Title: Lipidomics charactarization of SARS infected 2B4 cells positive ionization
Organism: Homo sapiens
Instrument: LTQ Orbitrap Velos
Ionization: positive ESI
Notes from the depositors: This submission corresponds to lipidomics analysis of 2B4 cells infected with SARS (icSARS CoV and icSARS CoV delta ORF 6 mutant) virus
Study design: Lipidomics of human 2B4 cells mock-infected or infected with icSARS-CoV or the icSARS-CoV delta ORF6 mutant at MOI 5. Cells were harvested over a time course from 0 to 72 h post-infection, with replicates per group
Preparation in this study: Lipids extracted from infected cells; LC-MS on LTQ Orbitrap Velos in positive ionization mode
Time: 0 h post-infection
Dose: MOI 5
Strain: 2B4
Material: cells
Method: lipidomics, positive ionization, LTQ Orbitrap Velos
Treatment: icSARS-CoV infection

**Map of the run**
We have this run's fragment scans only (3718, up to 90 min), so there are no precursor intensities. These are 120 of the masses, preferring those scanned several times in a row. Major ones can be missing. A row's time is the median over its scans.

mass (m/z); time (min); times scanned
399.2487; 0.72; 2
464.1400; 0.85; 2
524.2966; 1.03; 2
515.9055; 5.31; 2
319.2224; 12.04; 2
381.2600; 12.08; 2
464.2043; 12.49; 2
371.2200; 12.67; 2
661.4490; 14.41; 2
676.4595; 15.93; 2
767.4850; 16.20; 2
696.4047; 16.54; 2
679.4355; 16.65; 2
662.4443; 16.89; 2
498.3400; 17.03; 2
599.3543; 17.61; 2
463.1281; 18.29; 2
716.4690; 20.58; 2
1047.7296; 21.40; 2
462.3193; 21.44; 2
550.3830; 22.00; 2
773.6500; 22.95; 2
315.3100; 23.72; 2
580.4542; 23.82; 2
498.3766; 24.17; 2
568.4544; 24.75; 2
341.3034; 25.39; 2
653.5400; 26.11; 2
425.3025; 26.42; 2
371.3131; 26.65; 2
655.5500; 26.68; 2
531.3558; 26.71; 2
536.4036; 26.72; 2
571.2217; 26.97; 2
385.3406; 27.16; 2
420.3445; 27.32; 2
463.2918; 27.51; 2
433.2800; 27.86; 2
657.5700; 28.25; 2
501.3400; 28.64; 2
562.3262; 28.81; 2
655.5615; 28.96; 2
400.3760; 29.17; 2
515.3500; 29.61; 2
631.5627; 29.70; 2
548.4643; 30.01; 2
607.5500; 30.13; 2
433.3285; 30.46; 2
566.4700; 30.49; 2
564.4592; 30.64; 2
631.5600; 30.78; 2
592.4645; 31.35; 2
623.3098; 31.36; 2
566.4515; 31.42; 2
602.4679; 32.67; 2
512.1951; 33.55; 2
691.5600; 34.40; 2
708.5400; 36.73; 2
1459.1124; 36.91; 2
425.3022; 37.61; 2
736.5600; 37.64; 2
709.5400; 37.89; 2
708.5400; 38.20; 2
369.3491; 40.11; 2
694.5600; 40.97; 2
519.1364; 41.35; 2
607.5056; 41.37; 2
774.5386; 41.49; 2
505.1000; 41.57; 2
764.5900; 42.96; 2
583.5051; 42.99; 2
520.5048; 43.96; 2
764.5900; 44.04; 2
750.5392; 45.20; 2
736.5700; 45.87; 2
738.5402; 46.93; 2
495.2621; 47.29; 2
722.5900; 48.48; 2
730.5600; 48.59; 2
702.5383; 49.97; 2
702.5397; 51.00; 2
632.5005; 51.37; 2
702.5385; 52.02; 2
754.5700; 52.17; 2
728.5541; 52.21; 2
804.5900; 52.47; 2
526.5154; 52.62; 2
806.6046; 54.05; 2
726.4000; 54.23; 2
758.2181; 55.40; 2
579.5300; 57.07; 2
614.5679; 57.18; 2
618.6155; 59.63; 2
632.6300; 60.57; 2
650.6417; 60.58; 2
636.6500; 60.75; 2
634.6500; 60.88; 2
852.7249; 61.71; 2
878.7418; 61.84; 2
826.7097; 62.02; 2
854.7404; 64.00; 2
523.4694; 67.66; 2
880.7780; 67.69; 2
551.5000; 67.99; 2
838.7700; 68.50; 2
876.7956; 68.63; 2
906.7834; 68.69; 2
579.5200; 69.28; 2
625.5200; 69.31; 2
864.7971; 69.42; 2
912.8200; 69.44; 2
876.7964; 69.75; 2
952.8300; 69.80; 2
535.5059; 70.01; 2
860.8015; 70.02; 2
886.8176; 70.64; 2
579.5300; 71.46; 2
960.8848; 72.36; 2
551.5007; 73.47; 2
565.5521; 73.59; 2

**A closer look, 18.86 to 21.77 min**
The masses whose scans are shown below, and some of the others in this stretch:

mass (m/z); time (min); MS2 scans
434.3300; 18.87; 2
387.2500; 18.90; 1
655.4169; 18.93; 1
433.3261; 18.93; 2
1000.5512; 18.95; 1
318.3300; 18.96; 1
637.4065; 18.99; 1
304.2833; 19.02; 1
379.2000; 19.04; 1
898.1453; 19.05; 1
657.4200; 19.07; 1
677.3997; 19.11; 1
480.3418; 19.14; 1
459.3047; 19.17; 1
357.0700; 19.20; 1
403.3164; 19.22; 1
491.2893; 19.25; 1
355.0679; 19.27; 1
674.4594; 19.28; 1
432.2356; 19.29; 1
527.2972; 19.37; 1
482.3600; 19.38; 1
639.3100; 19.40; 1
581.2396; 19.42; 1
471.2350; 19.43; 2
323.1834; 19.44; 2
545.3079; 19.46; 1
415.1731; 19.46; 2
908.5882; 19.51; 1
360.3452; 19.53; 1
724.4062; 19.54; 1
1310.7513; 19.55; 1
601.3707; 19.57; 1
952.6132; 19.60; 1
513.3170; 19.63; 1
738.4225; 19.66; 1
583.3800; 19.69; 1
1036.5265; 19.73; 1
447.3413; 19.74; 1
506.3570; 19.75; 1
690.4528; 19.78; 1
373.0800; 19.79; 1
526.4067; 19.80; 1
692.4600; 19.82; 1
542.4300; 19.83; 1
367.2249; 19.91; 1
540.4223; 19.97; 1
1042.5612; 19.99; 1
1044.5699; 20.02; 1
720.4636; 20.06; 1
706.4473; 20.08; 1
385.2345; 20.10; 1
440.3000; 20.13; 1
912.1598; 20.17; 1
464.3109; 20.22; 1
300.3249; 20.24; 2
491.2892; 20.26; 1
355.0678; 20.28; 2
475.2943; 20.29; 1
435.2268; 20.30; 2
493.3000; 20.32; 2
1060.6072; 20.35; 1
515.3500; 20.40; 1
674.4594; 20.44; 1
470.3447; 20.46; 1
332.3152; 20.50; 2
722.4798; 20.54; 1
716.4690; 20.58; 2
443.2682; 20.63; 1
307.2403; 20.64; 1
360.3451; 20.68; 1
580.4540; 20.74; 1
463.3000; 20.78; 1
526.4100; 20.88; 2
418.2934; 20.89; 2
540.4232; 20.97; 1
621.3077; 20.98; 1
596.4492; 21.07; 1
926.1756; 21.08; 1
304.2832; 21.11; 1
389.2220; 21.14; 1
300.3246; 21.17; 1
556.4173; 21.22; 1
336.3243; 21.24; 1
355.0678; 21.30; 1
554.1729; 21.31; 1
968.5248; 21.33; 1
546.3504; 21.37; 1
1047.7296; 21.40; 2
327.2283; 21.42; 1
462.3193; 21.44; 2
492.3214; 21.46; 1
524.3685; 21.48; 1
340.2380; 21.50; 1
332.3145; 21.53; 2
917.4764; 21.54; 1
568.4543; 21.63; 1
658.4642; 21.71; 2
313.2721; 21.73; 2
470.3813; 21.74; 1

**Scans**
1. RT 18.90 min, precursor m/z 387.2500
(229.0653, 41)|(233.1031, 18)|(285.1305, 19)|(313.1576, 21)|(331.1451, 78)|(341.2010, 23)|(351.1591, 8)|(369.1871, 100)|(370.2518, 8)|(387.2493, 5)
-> Tentative composition C24H35O4+. This scan alone may not settle the call. Much of the strong signal is not assigned to this ion.

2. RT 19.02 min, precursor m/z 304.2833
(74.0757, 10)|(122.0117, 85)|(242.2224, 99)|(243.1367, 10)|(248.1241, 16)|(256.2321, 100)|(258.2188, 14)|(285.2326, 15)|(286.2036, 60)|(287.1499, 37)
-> Tentative composition C17H38NO3+. This scan alone may not settle the call. Much of the strong signal is not assigned to this ion.

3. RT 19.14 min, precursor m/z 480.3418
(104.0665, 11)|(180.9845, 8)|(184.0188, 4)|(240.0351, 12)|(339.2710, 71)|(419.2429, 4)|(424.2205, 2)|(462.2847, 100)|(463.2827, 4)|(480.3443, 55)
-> Ion formula C24H51NO6P+; adduct and structure open. This scan alone may not settle the call.

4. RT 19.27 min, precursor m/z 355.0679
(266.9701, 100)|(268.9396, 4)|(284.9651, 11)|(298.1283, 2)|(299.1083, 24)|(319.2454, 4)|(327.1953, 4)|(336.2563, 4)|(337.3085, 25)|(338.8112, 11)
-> Reads as siloxane background ion. This scan alone may not settle the call. Confidence 0.93.

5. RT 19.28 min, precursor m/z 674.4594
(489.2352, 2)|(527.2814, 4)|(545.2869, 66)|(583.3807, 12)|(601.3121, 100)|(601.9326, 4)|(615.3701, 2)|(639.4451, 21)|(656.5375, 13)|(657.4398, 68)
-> Tentative composition C39H64NO8+. This scan alone may not settle the call. Much of the strong signal is not assigned to this ion.

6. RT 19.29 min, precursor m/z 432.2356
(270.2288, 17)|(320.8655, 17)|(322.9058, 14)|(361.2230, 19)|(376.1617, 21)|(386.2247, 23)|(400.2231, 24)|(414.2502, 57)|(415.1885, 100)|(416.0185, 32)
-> Tentative composition C24H34NO6+. This scan alone may not settle the call. Much of the strong signal is not assigned to this ion.

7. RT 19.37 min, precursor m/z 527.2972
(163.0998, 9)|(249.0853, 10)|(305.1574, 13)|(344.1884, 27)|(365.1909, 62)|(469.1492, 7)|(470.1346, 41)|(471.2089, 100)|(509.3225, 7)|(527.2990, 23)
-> Tentative composition C31H43O7+. This scan alone may not settle the call. Much of the strong signal is not assigned to this ion.

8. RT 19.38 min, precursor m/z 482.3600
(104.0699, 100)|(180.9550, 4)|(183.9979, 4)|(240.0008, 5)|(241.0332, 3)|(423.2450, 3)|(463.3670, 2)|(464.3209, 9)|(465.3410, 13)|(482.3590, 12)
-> Tentatively the lipid LPC O-16:0 (C24H52NO6P, [M+H]+). This scan alone may not settle the call. Confidence 0.59.
Peak assignments: 482.3590: C24H53NO6P+ (precursor) | 104.0699: C4H10NO2+

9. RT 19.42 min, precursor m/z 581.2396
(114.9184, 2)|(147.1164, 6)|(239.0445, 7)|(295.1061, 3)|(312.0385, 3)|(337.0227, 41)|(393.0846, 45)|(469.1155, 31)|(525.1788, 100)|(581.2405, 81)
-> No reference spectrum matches. No confident formula. Precursor loses C4H8 to 525.1788. Small ions: 147.1164 C11H15+.

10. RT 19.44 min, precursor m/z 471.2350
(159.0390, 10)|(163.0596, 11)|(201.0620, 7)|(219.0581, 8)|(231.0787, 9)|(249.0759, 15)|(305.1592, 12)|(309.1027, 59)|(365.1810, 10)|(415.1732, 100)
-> Ion C27H35O7+, likely [M+H]+ of C27H34O7; structure open. This scan alone may not settle the call. Confidence 0.71.
Possible structures for C27H34O7 [M+H]+ (probability): CC(C)(C)c1cc(CCC(=O)OCC2(COC(=O)CCc3ccc(O)cc3)COC2)ccc1O (in silico): 0.16 | other: 0.84
Peak assignments: 415.1732: C23H27O7+ (C4H8 lost) | 305.1592: C14H25O7+ | 231.0787: C17H11O+ | 163.0596: C6H11O5+

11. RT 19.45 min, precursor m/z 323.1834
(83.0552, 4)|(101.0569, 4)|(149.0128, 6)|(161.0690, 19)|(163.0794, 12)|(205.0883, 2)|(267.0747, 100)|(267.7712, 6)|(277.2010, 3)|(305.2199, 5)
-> Tentative composition C18H27O5+. This scan alone may not settle the call. Much of the strong signal is not assigned to this ion.

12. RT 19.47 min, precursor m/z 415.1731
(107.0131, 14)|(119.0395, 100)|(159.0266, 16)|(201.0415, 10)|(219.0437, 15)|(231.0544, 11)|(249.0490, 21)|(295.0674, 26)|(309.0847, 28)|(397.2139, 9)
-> Ion formula C23H27O7+; adduct and structure open. This scan alone may not settle the call. Much of the strong signal is not assigned to this ion.

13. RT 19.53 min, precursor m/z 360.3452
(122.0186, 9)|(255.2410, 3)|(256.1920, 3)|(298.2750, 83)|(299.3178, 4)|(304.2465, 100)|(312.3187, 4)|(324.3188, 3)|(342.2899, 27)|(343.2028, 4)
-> Tentative composition C21H46NO3+. This scan alone may not settle the call.

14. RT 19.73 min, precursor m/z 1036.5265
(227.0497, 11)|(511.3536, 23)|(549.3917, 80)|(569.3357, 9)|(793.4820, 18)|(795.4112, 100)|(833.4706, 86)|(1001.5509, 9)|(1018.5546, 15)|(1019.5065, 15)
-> Tentative composition C49H82NO22+. Confidence 0.75.
Peak assignments: 833.4706: C38H73O19+ | 795.4112: C41H63O15+ | 793.4820: C47H69O10+ | 511.3536: C36H47O2+

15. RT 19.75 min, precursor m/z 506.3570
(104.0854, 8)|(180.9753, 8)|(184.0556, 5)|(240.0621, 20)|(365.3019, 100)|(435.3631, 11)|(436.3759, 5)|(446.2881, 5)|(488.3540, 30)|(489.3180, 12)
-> Tentative composition C26H53NO6P+. Confidence 0.80.
Peak assignments: 365.3019: C23H41O3+ | 240.0621: C7H15NO6P+

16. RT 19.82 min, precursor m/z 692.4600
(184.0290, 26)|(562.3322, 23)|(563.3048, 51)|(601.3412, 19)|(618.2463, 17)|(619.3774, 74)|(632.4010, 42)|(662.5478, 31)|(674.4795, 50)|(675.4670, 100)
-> Tentative composition C41H62N3O6+. This scan alone may not settle the call.

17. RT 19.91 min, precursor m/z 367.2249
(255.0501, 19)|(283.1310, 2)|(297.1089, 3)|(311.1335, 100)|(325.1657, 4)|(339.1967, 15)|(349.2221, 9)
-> Tentative composition C24H31O3+. Another ion of the same compound would help confirm this. Much of the strong signal is not assigned to this ion.

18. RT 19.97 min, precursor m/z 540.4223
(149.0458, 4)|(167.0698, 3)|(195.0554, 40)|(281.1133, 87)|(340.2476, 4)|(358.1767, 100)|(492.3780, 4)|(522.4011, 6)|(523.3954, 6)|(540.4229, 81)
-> Tentative composition C31H58NO6+. This scan alone may not settle the call. Much of the strong signal is not assigned to this ion.

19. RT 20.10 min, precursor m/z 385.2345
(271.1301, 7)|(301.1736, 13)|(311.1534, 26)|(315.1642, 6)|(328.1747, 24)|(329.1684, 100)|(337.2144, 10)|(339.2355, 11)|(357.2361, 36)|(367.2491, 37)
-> Ion formula C24H33O4+; adduct and structure open. This scan alone may not settle the call. Much of the strong signal is not assigned to this ion.

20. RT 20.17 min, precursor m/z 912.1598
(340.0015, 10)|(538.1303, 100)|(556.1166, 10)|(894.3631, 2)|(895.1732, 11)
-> [M+H]+ of C27H44N7O20P3S; probably 3-Hydroxy-3-methylglutaryl-CoA, CC(O)(CC(=O)O)CC(=O)SCCNC(=O)CCNC(=O)C(O)C(C)(C)COP(=O)(O)OP(=O)(O)OCC1OC(n2cnc3c(N)ncnc32)C(O)C1OP(=O)(O)O or a near isomer. Confidence 0.81. Class: Fatty Acyls.
Possible structures for C27H44N7O20P3S [M+H]+ (probability): 3-Hydroxy-3-methylglutaryl-CoA, CC(O)(CC(=O)O)CC(=O)SCCNC(=O)CCNC(=O)C(O)C(C)(C)COP(=O)(O)OP(=O)(O)OCC1OC(n2cnc3c(N)ncnc32)C(O)C1OP(=O)(O)O: 0.21 | 3-Hydroxyadipyl-CoA, CC(C)(COP(=O)(O)OP(=O)(O)OCC1OC(n2cnc3c(N)ncnc32)C(O)C1OP(=O)(O)O)C(O)C(=O)NCCC(=O)NCCSC(=O)CC(O)CCC(=O)O: 0.04 | other: 0.75

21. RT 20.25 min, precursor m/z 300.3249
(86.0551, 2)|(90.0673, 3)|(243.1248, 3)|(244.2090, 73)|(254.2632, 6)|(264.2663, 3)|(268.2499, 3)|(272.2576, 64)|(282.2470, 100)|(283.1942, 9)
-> Ion formula C19H42NO+; adduct and structure open. This scan alone may not settle the call. Much of the strong signal is not assigned to this ion.

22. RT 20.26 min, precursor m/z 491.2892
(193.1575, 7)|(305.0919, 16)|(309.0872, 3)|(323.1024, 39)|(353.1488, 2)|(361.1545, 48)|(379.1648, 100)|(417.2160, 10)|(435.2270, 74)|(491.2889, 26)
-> Ion C28H44O5P+, likely [M+H]+ of C28H43O5P; structure open. Confidence 0.85.
Peak assignments: 491.2889: C28H44O5P+ (precursor) | 435.2270: C24H36O5P+ (C4H8 lost) | 417.2160: C24H34O4P+ (C4H10O lost) | 379.1648: C20H28O5P+ | 361.1545: C20H26O4P+ | 323.1024: C16H20O5P+ | 305.0919: C16H18O4P+ | 193.1575: C13H21O+

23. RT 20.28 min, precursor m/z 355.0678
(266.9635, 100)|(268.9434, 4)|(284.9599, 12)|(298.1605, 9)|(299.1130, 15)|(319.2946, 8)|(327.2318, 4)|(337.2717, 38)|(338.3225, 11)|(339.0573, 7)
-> Reads as siloxane background ion. This scan alone may not settle the call. Confidence 0.93.

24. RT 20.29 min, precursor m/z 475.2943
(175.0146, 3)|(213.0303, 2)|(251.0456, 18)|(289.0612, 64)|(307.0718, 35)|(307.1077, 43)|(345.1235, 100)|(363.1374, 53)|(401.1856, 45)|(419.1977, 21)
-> Tentative composition C28H44O4P+. Much of the strong signal is not assigned to this ion.

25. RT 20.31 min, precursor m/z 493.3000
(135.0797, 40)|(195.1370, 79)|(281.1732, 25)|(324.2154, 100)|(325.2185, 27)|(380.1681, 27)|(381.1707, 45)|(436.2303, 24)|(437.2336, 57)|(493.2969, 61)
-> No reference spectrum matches. No confident formula. Small ions: 135.0797 C9H11O+.

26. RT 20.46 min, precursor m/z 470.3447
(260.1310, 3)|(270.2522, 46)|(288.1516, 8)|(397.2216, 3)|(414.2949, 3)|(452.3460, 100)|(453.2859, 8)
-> Tentative composition C26H48NO6+. This scan alone may not settle the call. Much of the strong signal is not assigned to this ion.

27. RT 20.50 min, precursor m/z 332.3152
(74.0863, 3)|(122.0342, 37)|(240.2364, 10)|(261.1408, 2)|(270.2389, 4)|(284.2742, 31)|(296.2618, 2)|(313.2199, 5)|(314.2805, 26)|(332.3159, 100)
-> Tentative composition C19H42NO3+. This scan alone may not settle the call.

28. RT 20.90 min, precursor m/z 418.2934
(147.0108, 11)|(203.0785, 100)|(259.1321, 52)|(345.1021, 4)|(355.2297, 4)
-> Ion formula C25H40NO4+; adduct and structure open. This scan alone may not settle the call. Much of the strong signal is not assigned to this ion.

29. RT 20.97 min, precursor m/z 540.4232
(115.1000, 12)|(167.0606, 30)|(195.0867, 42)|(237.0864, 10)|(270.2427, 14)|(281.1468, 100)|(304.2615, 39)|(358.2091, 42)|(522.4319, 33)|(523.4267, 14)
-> Tentative composition C31H58NO6+. This scan alone may not settle the call.

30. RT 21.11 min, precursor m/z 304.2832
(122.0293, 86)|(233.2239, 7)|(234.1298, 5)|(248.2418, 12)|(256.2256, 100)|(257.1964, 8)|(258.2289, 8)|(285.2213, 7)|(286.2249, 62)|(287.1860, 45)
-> Tentative composition C17H38NO3+.

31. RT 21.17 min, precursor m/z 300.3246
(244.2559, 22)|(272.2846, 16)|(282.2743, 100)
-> Ion formula C19H42NO+; adduct and structure open. This scan alone may not settle the call. Much of the strong signal is not assigned to this ion.

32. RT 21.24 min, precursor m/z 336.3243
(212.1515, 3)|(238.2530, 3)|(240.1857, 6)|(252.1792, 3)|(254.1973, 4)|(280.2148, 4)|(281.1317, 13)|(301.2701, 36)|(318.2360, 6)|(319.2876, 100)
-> Ion formula C22H42NO+; adduct and structure open. This scan alone may not settle the call.

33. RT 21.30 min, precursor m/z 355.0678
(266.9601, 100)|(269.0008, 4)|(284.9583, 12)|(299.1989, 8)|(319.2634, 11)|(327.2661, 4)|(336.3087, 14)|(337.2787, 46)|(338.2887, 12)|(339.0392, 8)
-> Reads as siloxane background ion. This scan alone may not settle the call. Confidence 0.93.

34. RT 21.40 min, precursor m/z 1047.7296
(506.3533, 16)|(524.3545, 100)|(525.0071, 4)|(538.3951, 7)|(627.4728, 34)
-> Ion formula C52H109N2O14P2+; adduct and structure open. This scan alone may not settle the call. Much of the strong signal is not assigned to this ion.

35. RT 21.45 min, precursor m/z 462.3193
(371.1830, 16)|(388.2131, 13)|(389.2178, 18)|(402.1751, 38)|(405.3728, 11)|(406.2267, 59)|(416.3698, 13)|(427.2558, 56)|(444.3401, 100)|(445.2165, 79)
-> Tentative composition C27H44NO5+. This scan alone may not settle the call. Much of the strong signal is not assigned to this ion.

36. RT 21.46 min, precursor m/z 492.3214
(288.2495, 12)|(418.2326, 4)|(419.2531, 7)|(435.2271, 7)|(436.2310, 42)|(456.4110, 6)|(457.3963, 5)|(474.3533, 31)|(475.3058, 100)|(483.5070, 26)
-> Tentative composition C28H47NO4P+. Another ion of the same compound would help confirm this. Much of the strong signal is not assigned to this ion.

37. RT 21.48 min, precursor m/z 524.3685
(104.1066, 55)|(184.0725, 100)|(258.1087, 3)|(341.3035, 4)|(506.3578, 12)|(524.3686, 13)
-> Level 3: LPC 18:0 | C26H54NO7P | [M+H]+.
Peak assignments: 524.3686: C26H55NO7P+ (precursor) | 506.3578: C26H53NO6P+ (H2O lost) | 184.0725: C5H15NO4P+ | 104.1066: C5H14NO+

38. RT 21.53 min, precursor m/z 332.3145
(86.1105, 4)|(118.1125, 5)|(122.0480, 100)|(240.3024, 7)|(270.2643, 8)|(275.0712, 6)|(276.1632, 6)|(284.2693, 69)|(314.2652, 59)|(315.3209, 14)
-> Ion formula C19H42NO3+; adduct and structure open. This scan alone may not settle the call.

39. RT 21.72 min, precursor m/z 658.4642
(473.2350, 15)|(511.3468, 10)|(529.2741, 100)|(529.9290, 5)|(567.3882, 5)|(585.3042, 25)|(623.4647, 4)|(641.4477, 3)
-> Ion formula C39H64NO7+; adduct and structure open. This scan alone may not settle the call. Much of the strong signal is not assigned to this ion.

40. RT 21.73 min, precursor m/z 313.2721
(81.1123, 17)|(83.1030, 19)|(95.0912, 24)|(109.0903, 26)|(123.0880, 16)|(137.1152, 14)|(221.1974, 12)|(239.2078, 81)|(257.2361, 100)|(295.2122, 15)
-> Ion formula C19H37O3+; adduct and structure open. This scan alone may not settle the call. Much of the strong signal is not assigned to this ion.

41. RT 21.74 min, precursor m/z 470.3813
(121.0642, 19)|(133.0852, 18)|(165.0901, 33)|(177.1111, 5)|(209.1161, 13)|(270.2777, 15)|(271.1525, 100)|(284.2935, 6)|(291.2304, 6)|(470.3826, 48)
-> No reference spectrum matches. Candidate ion formulas, none certain: C27H52NO5+ 0.87. If C27H52NO5+: fragment formulas: 284.2935 C18H38NO+, 271.1525 C14H23O5+, 270.2777 C17H36NO+, 209.1161 C12H17O3+, 165.0901 C10H13O2+, 121.0642 C8H9O+.

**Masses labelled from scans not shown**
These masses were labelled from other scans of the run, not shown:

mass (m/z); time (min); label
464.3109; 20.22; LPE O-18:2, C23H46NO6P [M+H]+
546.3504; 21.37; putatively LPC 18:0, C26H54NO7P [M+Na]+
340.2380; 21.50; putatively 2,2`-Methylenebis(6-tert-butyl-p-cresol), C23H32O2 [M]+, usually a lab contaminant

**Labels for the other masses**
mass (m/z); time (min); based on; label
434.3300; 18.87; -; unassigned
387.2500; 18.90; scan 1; tentatively C24H35O4+ (the spectrum may be mixed)
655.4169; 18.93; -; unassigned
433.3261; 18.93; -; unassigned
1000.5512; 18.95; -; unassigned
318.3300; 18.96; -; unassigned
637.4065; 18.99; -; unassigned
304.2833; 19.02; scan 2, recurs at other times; tentatively C17H38NO3+ (the spectrum may be mixed) (perhaps background, or a peak's tail)
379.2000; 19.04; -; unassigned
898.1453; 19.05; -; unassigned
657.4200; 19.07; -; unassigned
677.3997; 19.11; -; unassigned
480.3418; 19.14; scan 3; probably C24H51NO6P+
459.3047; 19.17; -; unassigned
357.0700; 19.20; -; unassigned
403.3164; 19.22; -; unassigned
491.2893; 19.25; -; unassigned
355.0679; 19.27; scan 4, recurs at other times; probably a siloxane background ion (perhaps background, or a peak's tail)
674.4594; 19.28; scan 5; tentatively C39H64NO8+ (the spectrum may be mixed)
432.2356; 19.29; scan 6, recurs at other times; tentatively C24H34NO6+ (the spectrum may be mixed) (perhaps background, or a peak's tail)
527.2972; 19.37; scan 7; tentatively C31H43O7+ (the spectrum may be mixed)
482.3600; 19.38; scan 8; tentatively LPC O-16:0, C24H52NO6P [M+H]+
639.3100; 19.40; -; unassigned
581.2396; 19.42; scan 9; unassigned
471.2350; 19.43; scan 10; probably C27H34O7 [M+H]+
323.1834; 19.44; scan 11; tentatively C18H27O5+ (the spectrum may be mixed)
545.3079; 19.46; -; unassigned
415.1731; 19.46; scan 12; probably C23H27O7+ (the spectrum may be mixed)
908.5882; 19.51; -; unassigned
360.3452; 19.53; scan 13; tentatively C21H46NO3+
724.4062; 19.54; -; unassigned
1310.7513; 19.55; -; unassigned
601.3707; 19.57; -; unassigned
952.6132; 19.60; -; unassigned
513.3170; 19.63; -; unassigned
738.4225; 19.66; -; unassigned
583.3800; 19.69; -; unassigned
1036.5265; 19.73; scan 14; tentatively C49H82NO22+
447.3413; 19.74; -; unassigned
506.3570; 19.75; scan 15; tentatively C26H53NO6P+
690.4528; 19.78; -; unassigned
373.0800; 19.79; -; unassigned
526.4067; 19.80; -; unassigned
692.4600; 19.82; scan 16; tentatively C41H62N3O6+
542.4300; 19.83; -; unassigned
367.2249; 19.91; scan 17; tentatively C24H31O3+ (the spectrum may be mixed)
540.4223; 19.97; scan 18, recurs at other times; tentatively C31H58NO6+ (the spectrum may be mixed) (perhaps background, or a peak's tail)
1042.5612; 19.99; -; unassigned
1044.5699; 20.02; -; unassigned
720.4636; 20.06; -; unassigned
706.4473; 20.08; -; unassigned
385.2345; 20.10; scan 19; probably C24H33O4+ (the spectrum may be mixed)
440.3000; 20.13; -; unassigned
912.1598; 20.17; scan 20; likely 3-Hydroxy-3-methylglutaryl-CoA or an isomer, C27H44N7O20P3S [M+H]+
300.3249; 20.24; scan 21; probably C19H42NO+ (the spectrum may be mixed)
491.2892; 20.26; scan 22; probably C28H43O5P [M+H]+
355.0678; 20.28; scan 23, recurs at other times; probably a siloxane background ion (perhaps background, or a peak's tail)
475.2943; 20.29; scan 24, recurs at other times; tentatively C28H44O4P+ (the spectrum may be mixed) (perhaps background, or a peak's tail)
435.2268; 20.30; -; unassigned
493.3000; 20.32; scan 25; unassigned
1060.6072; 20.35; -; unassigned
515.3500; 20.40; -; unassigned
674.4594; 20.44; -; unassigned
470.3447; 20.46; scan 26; tentatively C26H48NO6+ (the spectrum may be mixed)
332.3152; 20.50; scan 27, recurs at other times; tentatively C19H42NO3+ (perhaps background, or a peak's tail)
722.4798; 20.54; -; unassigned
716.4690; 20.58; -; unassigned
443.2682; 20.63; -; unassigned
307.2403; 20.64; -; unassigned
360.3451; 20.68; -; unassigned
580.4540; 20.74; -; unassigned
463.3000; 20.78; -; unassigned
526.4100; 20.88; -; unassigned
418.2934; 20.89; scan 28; probably C25H40NO4+ (the spectrum may be mixed)
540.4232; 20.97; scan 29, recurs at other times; tentatively C31H58NO6+ (perhaps background, or a peak's tail)
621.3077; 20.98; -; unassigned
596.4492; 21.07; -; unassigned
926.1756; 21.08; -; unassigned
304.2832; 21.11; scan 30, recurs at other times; tentatively C17H38NO3+ (perhaps background, or a peak's tail)
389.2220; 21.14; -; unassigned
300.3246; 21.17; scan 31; probably C19H42NO+ (the spectrum may be mixed)
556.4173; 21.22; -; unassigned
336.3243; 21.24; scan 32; probably C22H42NO+
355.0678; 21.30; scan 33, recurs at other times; probably a siloxane background ion (perhaps background, or a peak's tail)
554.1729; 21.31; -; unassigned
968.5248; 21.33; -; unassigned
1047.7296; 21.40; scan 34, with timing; probably [2M+H]+ of the molecule that gives 524.3685 (LPC 18:0)
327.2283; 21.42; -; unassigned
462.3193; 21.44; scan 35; tentatively C27H44NO5+ (the spectrum may be mixed)
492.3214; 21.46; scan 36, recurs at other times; tentatively C28H47NO4P+ (the spectrum may be mixed) (perhaps background, or a peak's tail)
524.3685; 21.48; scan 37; LPC 18:0, C26H54NO7P [M+H]+
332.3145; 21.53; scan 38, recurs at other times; probably C19H42NO3+ (perhaps background, or a peak's tail)
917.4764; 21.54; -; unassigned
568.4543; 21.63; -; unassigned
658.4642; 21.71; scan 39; probably C39H64NO7+ (the spectrum may be mixed)
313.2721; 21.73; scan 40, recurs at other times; probably C19H37O3+ (the spectrum may be mixed) (perhaps background, or a peak's tail)
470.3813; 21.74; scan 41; unassigned

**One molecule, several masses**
- At 21.48 min, 2 masses probably come from one molecule, LPC 18:0 (C26H54NO7P): 524.3685 [M+H]+ and 1047.7296 [2M+H]+.